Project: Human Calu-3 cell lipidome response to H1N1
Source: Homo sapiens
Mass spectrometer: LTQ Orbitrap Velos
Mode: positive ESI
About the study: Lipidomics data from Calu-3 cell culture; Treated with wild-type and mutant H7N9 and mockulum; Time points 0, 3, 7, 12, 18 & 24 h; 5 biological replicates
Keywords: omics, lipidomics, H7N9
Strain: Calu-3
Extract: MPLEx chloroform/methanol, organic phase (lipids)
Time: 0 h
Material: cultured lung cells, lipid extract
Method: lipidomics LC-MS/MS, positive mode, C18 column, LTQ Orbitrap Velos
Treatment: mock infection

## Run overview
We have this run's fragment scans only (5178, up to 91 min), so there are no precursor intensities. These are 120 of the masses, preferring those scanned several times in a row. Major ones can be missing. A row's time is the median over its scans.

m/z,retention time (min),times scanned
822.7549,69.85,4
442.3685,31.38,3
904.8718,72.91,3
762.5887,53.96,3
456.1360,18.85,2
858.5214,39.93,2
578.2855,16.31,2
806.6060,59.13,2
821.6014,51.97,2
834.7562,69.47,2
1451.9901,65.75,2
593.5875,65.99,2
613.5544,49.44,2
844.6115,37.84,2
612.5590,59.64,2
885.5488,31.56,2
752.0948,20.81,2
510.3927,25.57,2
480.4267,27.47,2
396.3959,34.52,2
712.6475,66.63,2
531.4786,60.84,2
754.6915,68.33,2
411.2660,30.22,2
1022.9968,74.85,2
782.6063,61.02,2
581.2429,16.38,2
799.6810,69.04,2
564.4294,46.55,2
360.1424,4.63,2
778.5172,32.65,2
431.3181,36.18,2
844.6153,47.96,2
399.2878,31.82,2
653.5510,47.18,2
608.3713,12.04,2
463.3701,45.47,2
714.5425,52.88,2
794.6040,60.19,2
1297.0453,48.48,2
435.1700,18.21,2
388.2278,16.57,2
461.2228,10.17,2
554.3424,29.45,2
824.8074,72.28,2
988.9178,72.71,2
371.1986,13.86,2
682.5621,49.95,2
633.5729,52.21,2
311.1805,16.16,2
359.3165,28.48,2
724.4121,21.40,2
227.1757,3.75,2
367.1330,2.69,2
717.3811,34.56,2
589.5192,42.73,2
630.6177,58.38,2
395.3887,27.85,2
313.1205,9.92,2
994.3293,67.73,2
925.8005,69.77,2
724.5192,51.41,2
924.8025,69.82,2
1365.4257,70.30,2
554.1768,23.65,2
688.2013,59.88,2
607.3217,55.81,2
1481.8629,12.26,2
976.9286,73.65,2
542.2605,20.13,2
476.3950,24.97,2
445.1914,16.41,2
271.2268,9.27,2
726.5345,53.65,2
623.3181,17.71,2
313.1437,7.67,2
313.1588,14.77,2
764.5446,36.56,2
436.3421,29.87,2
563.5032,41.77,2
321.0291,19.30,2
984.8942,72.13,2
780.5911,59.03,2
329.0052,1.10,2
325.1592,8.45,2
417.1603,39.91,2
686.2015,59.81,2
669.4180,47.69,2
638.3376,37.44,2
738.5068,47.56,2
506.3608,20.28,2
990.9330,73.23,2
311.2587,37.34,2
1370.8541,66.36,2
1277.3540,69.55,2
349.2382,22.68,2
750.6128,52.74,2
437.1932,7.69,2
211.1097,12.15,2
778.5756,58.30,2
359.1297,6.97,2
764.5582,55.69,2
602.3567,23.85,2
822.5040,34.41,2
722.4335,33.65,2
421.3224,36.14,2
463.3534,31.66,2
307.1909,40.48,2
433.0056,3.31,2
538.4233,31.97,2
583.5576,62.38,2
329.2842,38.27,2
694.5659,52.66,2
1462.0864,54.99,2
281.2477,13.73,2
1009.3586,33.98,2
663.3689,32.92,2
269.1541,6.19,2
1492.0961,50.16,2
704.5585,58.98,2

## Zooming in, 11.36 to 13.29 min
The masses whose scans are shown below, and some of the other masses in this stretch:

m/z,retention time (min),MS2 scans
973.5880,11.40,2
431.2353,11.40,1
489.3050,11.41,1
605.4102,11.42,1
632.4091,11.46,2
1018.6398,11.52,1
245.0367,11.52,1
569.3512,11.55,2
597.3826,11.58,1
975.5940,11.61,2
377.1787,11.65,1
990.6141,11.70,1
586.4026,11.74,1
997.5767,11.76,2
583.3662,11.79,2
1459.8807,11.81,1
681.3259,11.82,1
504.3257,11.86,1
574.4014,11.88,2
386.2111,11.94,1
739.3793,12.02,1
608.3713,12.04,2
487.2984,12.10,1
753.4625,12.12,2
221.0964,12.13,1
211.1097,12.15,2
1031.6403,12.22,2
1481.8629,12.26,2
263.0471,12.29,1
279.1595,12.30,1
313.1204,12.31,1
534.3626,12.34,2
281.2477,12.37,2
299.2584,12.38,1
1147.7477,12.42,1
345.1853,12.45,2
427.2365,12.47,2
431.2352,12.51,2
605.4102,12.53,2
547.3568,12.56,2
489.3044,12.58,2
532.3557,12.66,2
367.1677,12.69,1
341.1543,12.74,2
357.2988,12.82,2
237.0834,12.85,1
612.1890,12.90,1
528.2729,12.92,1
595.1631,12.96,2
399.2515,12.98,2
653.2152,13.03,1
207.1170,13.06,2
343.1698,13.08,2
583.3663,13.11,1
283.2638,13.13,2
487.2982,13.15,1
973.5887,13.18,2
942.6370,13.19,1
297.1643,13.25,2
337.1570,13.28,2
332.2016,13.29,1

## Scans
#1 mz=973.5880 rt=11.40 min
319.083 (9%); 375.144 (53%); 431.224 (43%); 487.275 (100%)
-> Best ion formula, uncertain: C58H87O8P2+. This scan alone may not settle the call. Confidence 0.82.

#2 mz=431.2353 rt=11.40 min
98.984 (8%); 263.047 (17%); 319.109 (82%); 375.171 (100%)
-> Neutral losses: C4H8 to 375.171. Tentative formulas, best first: C25H36O4P+ 0.71. If right, neutral C25H35O4P, [M+H]+. Under C25H36O4P+: fragment formulas: 375.171 C21H28O4P+, 319.109 C17H20O4P+, 263.047 C13H12O4P+, 98.984 H4O4P+. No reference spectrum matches.

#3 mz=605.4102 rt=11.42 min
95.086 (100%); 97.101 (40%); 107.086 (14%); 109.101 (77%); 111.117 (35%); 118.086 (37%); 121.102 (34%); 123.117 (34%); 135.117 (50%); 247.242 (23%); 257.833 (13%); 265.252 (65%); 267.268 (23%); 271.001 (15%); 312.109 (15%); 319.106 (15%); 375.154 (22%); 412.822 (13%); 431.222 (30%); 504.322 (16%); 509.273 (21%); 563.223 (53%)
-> Low-mass fragments fit 135.117 C10H15+, 123.117 C9H15+, 121.102 C9H13+, 118.086 C5H12NO2+, 111.117 C8H15+, 109.101 C8H13+, 107.086 C8H11+, 97.101 C7H13+, 95.086 C7H11+. No confident formula. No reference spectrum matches.

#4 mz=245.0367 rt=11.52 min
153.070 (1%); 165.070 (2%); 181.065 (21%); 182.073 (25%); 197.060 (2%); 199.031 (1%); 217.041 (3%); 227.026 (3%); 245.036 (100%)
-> Best ion formula, uncertain: C14H10ClO2+. Confidence 0.66.
Peak formulas, by exact mass:
- 245.036 C14H10ClO2+ (precursor)
- 227.026 C14H8ClO+
- 217.041 C13H10ClO+
- 199.031 C13H8Cl+
- 197.060 C13H9O2+
- 182.073 C13H10O+•
- 181.065 C13H9O+
- 165.070 C13H9+
- 153.070 C12H9+

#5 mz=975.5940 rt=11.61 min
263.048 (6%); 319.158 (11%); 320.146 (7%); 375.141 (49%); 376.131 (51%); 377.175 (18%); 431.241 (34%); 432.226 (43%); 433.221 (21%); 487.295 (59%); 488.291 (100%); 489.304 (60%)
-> Best ion formula, uncertain: C58H87O8P2+. What was isolated is the M+2 isotope of that ion. Confidence 0.65.

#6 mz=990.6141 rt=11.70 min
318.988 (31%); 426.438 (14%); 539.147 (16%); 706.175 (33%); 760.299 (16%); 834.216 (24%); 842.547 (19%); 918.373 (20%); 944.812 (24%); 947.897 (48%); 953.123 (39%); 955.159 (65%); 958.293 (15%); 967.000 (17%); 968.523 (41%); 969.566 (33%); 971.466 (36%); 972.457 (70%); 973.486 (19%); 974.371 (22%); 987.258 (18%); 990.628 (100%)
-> Best ion formula, uncertain: C58H90NO8P2+. Another ion of the same compound would help confirm this. Some main peaks are unassigned, so the spectrum may be mixed.

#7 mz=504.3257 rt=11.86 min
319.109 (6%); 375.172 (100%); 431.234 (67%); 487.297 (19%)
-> Best ion formula, uncertain: C29H47NO4P+. Confidence 0.59.
Structure candidates for C29H43O4P [M+NH4]+, most likely first:
- CC(C)(C)c1cc2c(c(C(C)(C)C)c1)OP(=O)(O)Oc1c(cc(C(C)(C)C)cc1C(C)(C)C)C2 (38%)
- other (62%)
Peak formulas, by exact mass:
- 487.297 C29H44O4P+
- 431.234 C25H36O4P+
- 375.172 C21H28O4P+
- 319.109 C17H20O4P+

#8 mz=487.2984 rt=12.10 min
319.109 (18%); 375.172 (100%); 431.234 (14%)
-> C29H44O4P+; most likely C29H43O4P as [M+H]+. No structure assigned. Confidence 0.94.
Structure candidates for C29H43O4P [M+H]+, most likely first:
- CC(C)(C)c1cc2c(c(C(C)(C)C)c1)OP(=O)(O)Oc1c(cc(C(C)(C)C)cc1C(C)(C)C)C2 (48%)
- CC(C)(C)c1ccc2c(C(C)(C)C)c1Cc1c(C(C)(C)C)ccc(c1C(C)(C)C)OP(=O)(O)O2 (4%)
- COP1(=O)Oc2c(cc(C(C)(C)C)cc2C(C)(C)C)-c2cc(C(C)(C)C)cc(C(C)(C)C)c2O1 (4%)
- CC(C)(C)c1cc2c(c(C(C)(C)C)c1)Cc1c(cc(C(C)(C)C)cc1C(C)(C)C)OP(=O)(O)O2 (4%)
- other (40%)
Peak formulas, by exact mass:
- 431.234 C25H36O4P+
- 375.172 C21H28O4P+
- 319.109 C17H20O4P+

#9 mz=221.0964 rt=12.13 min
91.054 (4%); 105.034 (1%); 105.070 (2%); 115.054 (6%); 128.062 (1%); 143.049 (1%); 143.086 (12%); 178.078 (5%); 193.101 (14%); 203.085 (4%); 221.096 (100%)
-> Ion formula C16H13O+; adduct and structure open. Confidence 1.00.
Peak formulas, by exact mass:
- 221.096 C16H13O+ (precursor)
- 203.085 C16H11+
- 193.101 C15H13+
- 178.078 C14H10+•
- 143.049 C10H7O+
- 115.054 C9H7+
- 105.070 C8H9+
- 105.034 C7H5O+
- 91.054 C7H7+

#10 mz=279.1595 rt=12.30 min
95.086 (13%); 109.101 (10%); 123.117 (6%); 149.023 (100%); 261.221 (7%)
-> Tentative: Dibutyl phthalate (C16H22O4, [M+H]+), CCCCOC(=O)c1ccccc1C(=O)OCCCC, or a close isomer.
Peak formulas, by exact mass:
- 149.023 C8H5O3+
- 123.117 C9H15+
- 109.101 C8H13+
- 95.086 C7H11+

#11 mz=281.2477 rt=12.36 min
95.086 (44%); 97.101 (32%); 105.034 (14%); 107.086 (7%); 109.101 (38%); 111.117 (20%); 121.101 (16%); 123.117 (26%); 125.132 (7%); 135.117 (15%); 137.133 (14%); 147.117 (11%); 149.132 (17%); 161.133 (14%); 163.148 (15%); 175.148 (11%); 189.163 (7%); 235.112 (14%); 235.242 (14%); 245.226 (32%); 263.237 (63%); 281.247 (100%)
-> Ion formula C18H33O2+; adduct and structure open. Confidence 1.00.
Peak formulas, by exact mass:
- 281.247 C18H33O2+ (precursor)
- 263.237 C18H31O+
- 245.226 C18H29+
- 235.242 C17H31+
- 163.148 C12H19+
- 149.132 C11H17+
- 147.117 C11H15+
- 137.133 C10H17+
- 135.117 C10H15+
- 125.132 C9H17+
- 123.117 C9H15+
- 121.101 C9H13+
- 111.117 C8H15+
- 109.101 C8H13+
- 107.086 C8H11+
- 97.101 C7H13+
- 95.086 C7H11+

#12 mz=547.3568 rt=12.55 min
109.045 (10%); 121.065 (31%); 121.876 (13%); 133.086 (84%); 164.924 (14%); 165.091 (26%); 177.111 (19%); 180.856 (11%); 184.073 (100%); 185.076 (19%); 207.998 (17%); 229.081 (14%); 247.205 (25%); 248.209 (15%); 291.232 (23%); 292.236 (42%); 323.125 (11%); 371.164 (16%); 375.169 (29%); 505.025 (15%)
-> Low-mass fragments fit 133.086 C6H13O3+, 121.065 C8H9O+. No confident formula. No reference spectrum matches.

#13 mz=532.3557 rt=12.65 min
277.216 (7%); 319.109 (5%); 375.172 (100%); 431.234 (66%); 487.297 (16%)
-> Neutral losses: C2H7N to 487.297. Tentative formulas, best first: C31H51NO4P+ 0.84. If right, neutral C31H50NO4P, [M+H]+. Under C31H51NO4P+: assigned product ions: 487.297 C29H44O4P+, 431.234 C25H36O4P+, 375.172 C21H28O4P+, 319.109 C17H20O4P+. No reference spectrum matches.

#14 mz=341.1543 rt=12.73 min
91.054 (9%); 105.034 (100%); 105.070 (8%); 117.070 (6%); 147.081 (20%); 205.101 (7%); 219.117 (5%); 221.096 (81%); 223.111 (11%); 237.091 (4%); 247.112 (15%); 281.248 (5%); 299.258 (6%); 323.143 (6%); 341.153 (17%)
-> Best ion formula, uncertain: C24H21O2+. Confidence 0.86.
Peak formulas, by exact mass:
- 341.153 C24H21O2+ (precursor)
- 323.143 C24H19O+
- 247.112 C18H15O+
- 237.091 C16H13O2+
- 223.111 C16H15O+
- 221.096 C16H13O+
- 219.117 C17H15+
- 205.101 C16H13+
- 147.081 C10H11O+
- 117.070 C9H9+
- 105.070 C8H9+
- 105.034 C7H5O+
- 91.054 C7H7+

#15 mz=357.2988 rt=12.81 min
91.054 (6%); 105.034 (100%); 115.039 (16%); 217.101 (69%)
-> Best ion formula, uncertain: C21H41O4+. This scan alone may not settle the call. Confidence 0.67.
Peak formulas, by exact mass:
- 115.039 C5H7O3+
- 105.034 C7H5O+
- 91.054 C7H7+

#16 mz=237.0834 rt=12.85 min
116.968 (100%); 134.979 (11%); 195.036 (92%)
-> Reads as inorganic or metal-containing ion. Confidence 0.93.

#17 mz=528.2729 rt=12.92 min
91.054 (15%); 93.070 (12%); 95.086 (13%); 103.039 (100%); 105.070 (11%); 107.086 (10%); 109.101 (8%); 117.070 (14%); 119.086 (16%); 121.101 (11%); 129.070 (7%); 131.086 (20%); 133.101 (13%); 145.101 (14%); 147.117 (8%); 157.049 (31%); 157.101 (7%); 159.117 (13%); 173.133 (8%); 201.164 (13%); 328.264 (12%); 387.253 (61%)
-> C26H43NO8P+; most likely C26H42NO8P as [M+H]+. No structure assigned. Confidence 0.92. Class: Glycerophospholipids.
Peak formulas, by exact mass:
- 387.253 C24H35O4+
- 328.264 C22H34NO+
- 201.164 C15H21+
- 173.133 C13H17+
- 159.117 C12H15+
- 157.101 C12H13+
- 157.049 C7H9O4+
- 147.117 C11H15+
- 145.101 C11H13+
- 133.101 C10H13+
- 131.086 C10H11+
- 129.070 C10H9+
- 121.101 C9H13+
- 119.086 C9H11+
- 117.070 C9H9+
- 109.101 C8H13+
- 107.086 C8H11+
- 105.070 C8H9+
- 103.039 C4H7O3+
- 95.086 C7H11+
- 93.070 C7H9+
- 91.054 C7H7+

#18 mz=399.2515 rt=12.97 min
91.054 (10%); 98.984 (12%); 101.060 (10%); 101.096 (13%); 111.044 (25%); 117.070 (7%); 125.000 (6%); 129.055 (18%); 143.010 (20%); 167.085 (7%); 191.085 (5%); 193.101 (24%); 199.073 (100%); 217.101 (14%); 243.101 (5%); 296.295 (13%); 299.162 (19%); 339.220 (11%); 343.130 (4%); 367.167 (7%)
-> [M+H]+ of C18H39O7P; probably Tri(butoxyethyl)phosphate, CCCCOCCOP(=O)(OCCOCCCC)OCCOCCCC or a near isomer. Confidence 0.83. Class: Organic phosphoric acids and derivatives.
Structure candidates for C18H39O7P [M+H]+, most likely first:
- Tri(butoxyethyl)phosphate, CCCCOCCOP(=O)(OCCOCCCC)OCCOCCCC (42%)
- other (58%)
Peak formulas, by exact mass:
- 299.162 C12H28O6P+
- 199.073 C6H16O5P+
- 167.085 C13H11+
- 143.010 C2H8O5P+
- 129.055 C6H9O3+
- 125.000 C2H6O4P+
- 117.070 C9H9+
- 111.044 C6H7O2+
- 101.096 C6H13O+
- 101.060 C5H9O2+
- 98.984 H4O4P+
- 91.054 C7H7+

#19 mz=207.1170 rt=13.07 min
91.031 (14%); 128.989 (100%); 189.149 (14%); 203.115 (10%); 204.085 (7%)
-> Ion formula C16H15+; adduct and structure open. This scan alone may not settle the call. Some main peaks are unassigned, so the spectrum may be mixed.

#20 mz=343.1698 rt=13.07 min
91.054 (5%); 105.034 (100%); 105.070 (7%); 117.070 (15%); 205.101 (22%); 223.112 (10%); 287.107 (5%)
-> C24H23O2+; most likely C24H22O2 as [M+H]+. No structure assigned. Confidence 0.74.
Structure candidates for C24H22O2 [M+H]+, most likely first:
- 1,3,6-triphenylhexane-1,6-dione, O=C(CCC(CC(=O)c1ccccc1)c1ccccc1)c1ccccc1 (9%)
- O=C(CC(C(=O)CCc1ccccc1)c1ccccc1)c1ccccc1 (in silico) (5%)
- other (86%)
Peak formulas, by exact mass:
- 287.107 C20H15O2+
- 223.112 C16H15O+
- 205.101 C16H13+
- 117.070 C9H9+
- 105.070 C8H9+
- 105.034 C7H5O+
- 91.054 C7H7+

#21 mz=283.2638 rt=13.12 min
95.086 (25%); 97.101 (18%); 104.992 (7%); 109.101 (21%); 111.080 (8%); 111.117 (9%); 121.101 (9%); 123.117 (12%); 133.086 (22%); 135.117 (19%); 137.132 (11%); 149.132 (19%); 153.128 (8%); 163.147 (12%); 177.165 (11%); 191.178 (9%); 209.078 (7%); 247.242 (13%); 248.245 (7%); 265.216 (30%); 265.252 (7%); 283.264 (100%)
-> Ion formula C18H35O2+; adduct and structure open. Confidence 0.99.
Peak formulas, by exact mass:
- 283.264 C18H35O2+ (precursor)
- 265.252 C18H33O+
- 247.242 C18H31+
- 153.128 C10H17O+
- 149.132 C11H17+
- 137.132 C10H17+
- 135.117 C10H15+
- 123.117 C9H15+
- 121.101 C9H13+
- 111.117 C8H15+
- 111.080 C7H11O+
- 109.101 C8H13+
- 97.101 C7H13+
- 95.086 C7H11+

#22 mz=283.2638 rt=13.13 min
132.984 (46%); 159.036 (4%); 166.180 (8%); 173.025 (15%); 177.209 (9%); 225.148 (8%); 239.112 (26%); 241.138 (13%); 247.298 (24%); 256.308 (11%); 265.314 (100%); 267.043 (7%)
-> Ion formula C18H35O2+; adduct and structure open. This scan alone may not settle the call.

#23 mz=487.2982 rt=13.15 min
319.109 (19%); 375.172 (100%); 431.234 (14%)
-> C29H44O4P+; most likely C29H43O4P as [M+H]+. No structure assigned. Confidence 0.94.
Structure candidates for C29H43O4P [M+H]+, most likely first:
- CC(C)(C)c1cc2c(c(C(C)(C)C)c1)OP(=O)(O)Oc1c(cc(C(C)(C)C)cc1C(C)(C)C)C2 (48%)
- CC(C)(C)c1ccc2c(C(C)(C)C)c1Cc1c(C(C)(C)C)ccc(c1C(C)(C)C)OP(=O)(O)O2 (4%)
- COP1(=O)Oc2c(cc(C(C)(C)C)cc2C(C)(C)C)-c2cc(C(C)(C)C)cc(C(C)(C)C)c2O1 (4%)
- CC(C)(C)c1cc2c(c(C(C)(C)C)c1)Cc1c(cc(C(C)(C)C)cc1C(C)(C)C)OP(=O)(O)O2 (4%)
- other (40%)
Peak formulas, by exact mass:
- 431.234 C25H36O4P+
- 375.172 C21H28O4P+
- 319.109 C17H20O4P+

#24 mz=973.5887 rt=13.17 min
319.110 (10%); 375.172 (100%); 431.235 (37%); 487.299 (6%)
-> Best ion formula, uncertain: C58H87O8P2+. Confidence 0.83.
Peak formulas, by exact mass:
- 431.235 C25H36O4P+
- 375.172 C21H28O4P+
- 319.110 C17H20O4P+

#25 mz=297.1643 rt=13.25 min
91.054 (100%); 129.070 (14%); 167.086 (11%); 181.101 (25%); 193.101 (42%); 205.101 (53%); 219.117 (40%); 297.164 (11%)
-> Ion formula C23H21+; adduct and structure open. Confidence 0.94.
Peak formulas, by exact mass:
- 297.164 C23H21+ (precursor)
- 219.117 C17H15+
- 205.101 C16H13+
- 193.101 C15H13+
- 181.101 C14H13+
- 167.086 C13H11+
- 129.070 C10H9+
- 91.054 C7H7+

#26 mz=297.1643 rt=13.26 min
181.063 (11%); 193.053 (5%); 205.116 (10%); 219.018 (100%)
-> Ion formula C23H21+; adduct and structure open. This scan alone may not settle the call. Some main peaks are unassigned, so the spectrum may be mixed.

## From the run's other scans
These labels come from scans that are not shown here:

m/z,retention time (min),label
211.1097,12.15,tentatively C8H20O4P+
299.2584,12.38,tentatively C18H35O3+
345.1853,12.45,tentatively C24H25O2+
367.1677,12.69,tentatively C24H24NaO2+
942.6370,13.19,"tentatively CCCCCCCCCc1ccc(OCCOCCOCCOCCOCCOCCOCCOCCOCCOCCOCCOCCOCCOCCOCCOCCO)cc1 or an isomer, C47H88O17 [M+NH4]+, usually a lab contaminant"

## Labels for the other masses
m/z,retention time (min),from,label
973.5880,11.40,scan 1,tentatively C58H87O8P2+
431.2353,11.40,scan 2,unassigned
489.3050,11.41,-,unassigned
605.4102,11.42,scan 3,unassigned
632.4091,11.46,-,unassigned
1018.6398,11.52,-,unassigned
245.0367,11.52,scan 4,tentatively C14H10ClO2+
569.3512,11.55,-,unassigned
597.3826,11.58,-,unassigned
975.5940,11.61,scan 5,perhaps an isotope peak of C58H87O8P2+
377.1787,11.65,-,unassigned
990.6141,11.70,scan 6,tentatively C58H90NO8P2+ (the spectrum may be mixed)
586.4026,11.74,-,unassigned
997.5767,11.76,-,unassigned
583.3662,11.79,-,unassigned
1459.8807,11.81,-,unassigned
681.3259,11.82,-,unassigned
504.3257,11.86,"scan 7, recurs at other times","tentatively C29H47NO4P+ (perhaps background, or a peak's tail)"
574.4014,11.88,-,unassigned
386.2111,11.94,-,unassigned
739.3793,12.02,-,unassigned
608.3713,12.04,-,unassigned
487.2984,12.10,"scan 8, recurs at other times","probably C29H43O4P [M+H]+ (perhaps background, or a peak's tail)"
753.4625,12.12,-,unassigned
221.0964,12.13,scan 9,C16H13O+
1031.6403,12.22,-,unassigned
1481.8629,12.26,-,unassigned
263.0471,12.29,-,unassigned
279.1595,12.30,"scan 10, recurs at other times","tentatively Dibutyl phthalate or an isomer, C16H22O4 [M+H]+, usually a lab contaminant (perhaps background, or a peak's tail)"
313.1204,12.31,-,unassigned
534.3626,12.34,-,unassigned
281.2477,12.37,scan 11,C18H33O2+
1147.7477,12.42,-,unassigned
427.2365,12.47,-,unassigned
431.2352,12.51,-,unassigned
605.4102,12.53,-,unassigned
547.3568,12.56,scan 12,unassigned
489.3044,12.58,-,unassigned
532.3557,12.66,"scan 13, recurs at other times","unassigned (perhaps background, or a peak's tail)"
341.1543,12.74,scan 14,tentatively C24H21O2+
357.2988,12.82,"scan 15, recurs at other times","tentatively C21H41O4+ (perhaps background, or a peak's tail)"
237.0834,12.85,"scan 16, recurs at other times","probably an inorganic or metal-containing ion (perhaps background, or a peak's tail)"
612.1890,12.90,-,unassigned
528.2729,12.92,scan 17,probably C26H42NO8P [M+H]+
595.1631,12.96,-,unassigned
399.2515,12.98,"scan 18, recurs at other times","likely Tri(butoxyethyl)phosphate or an isomer, C18H39O7P [M+H]+, usually a lab contaminant (perhaps background, or a peak's tail)"
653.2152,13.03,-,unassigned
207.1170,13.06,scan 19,probably C16H15+ (the spectrum may be mixed)
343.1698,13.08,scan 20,probably C24H22O2 [M+H]+
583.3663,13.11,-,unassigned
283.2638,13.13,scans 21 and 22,C18H35O2+
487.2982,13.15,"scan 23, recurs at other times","probably C29H43O4P [M+H]+ (perhaps background, or a peak's tail)"
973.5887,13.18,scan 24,tentatively C58H87O8P2+
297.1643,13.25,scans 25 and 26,C23H21+
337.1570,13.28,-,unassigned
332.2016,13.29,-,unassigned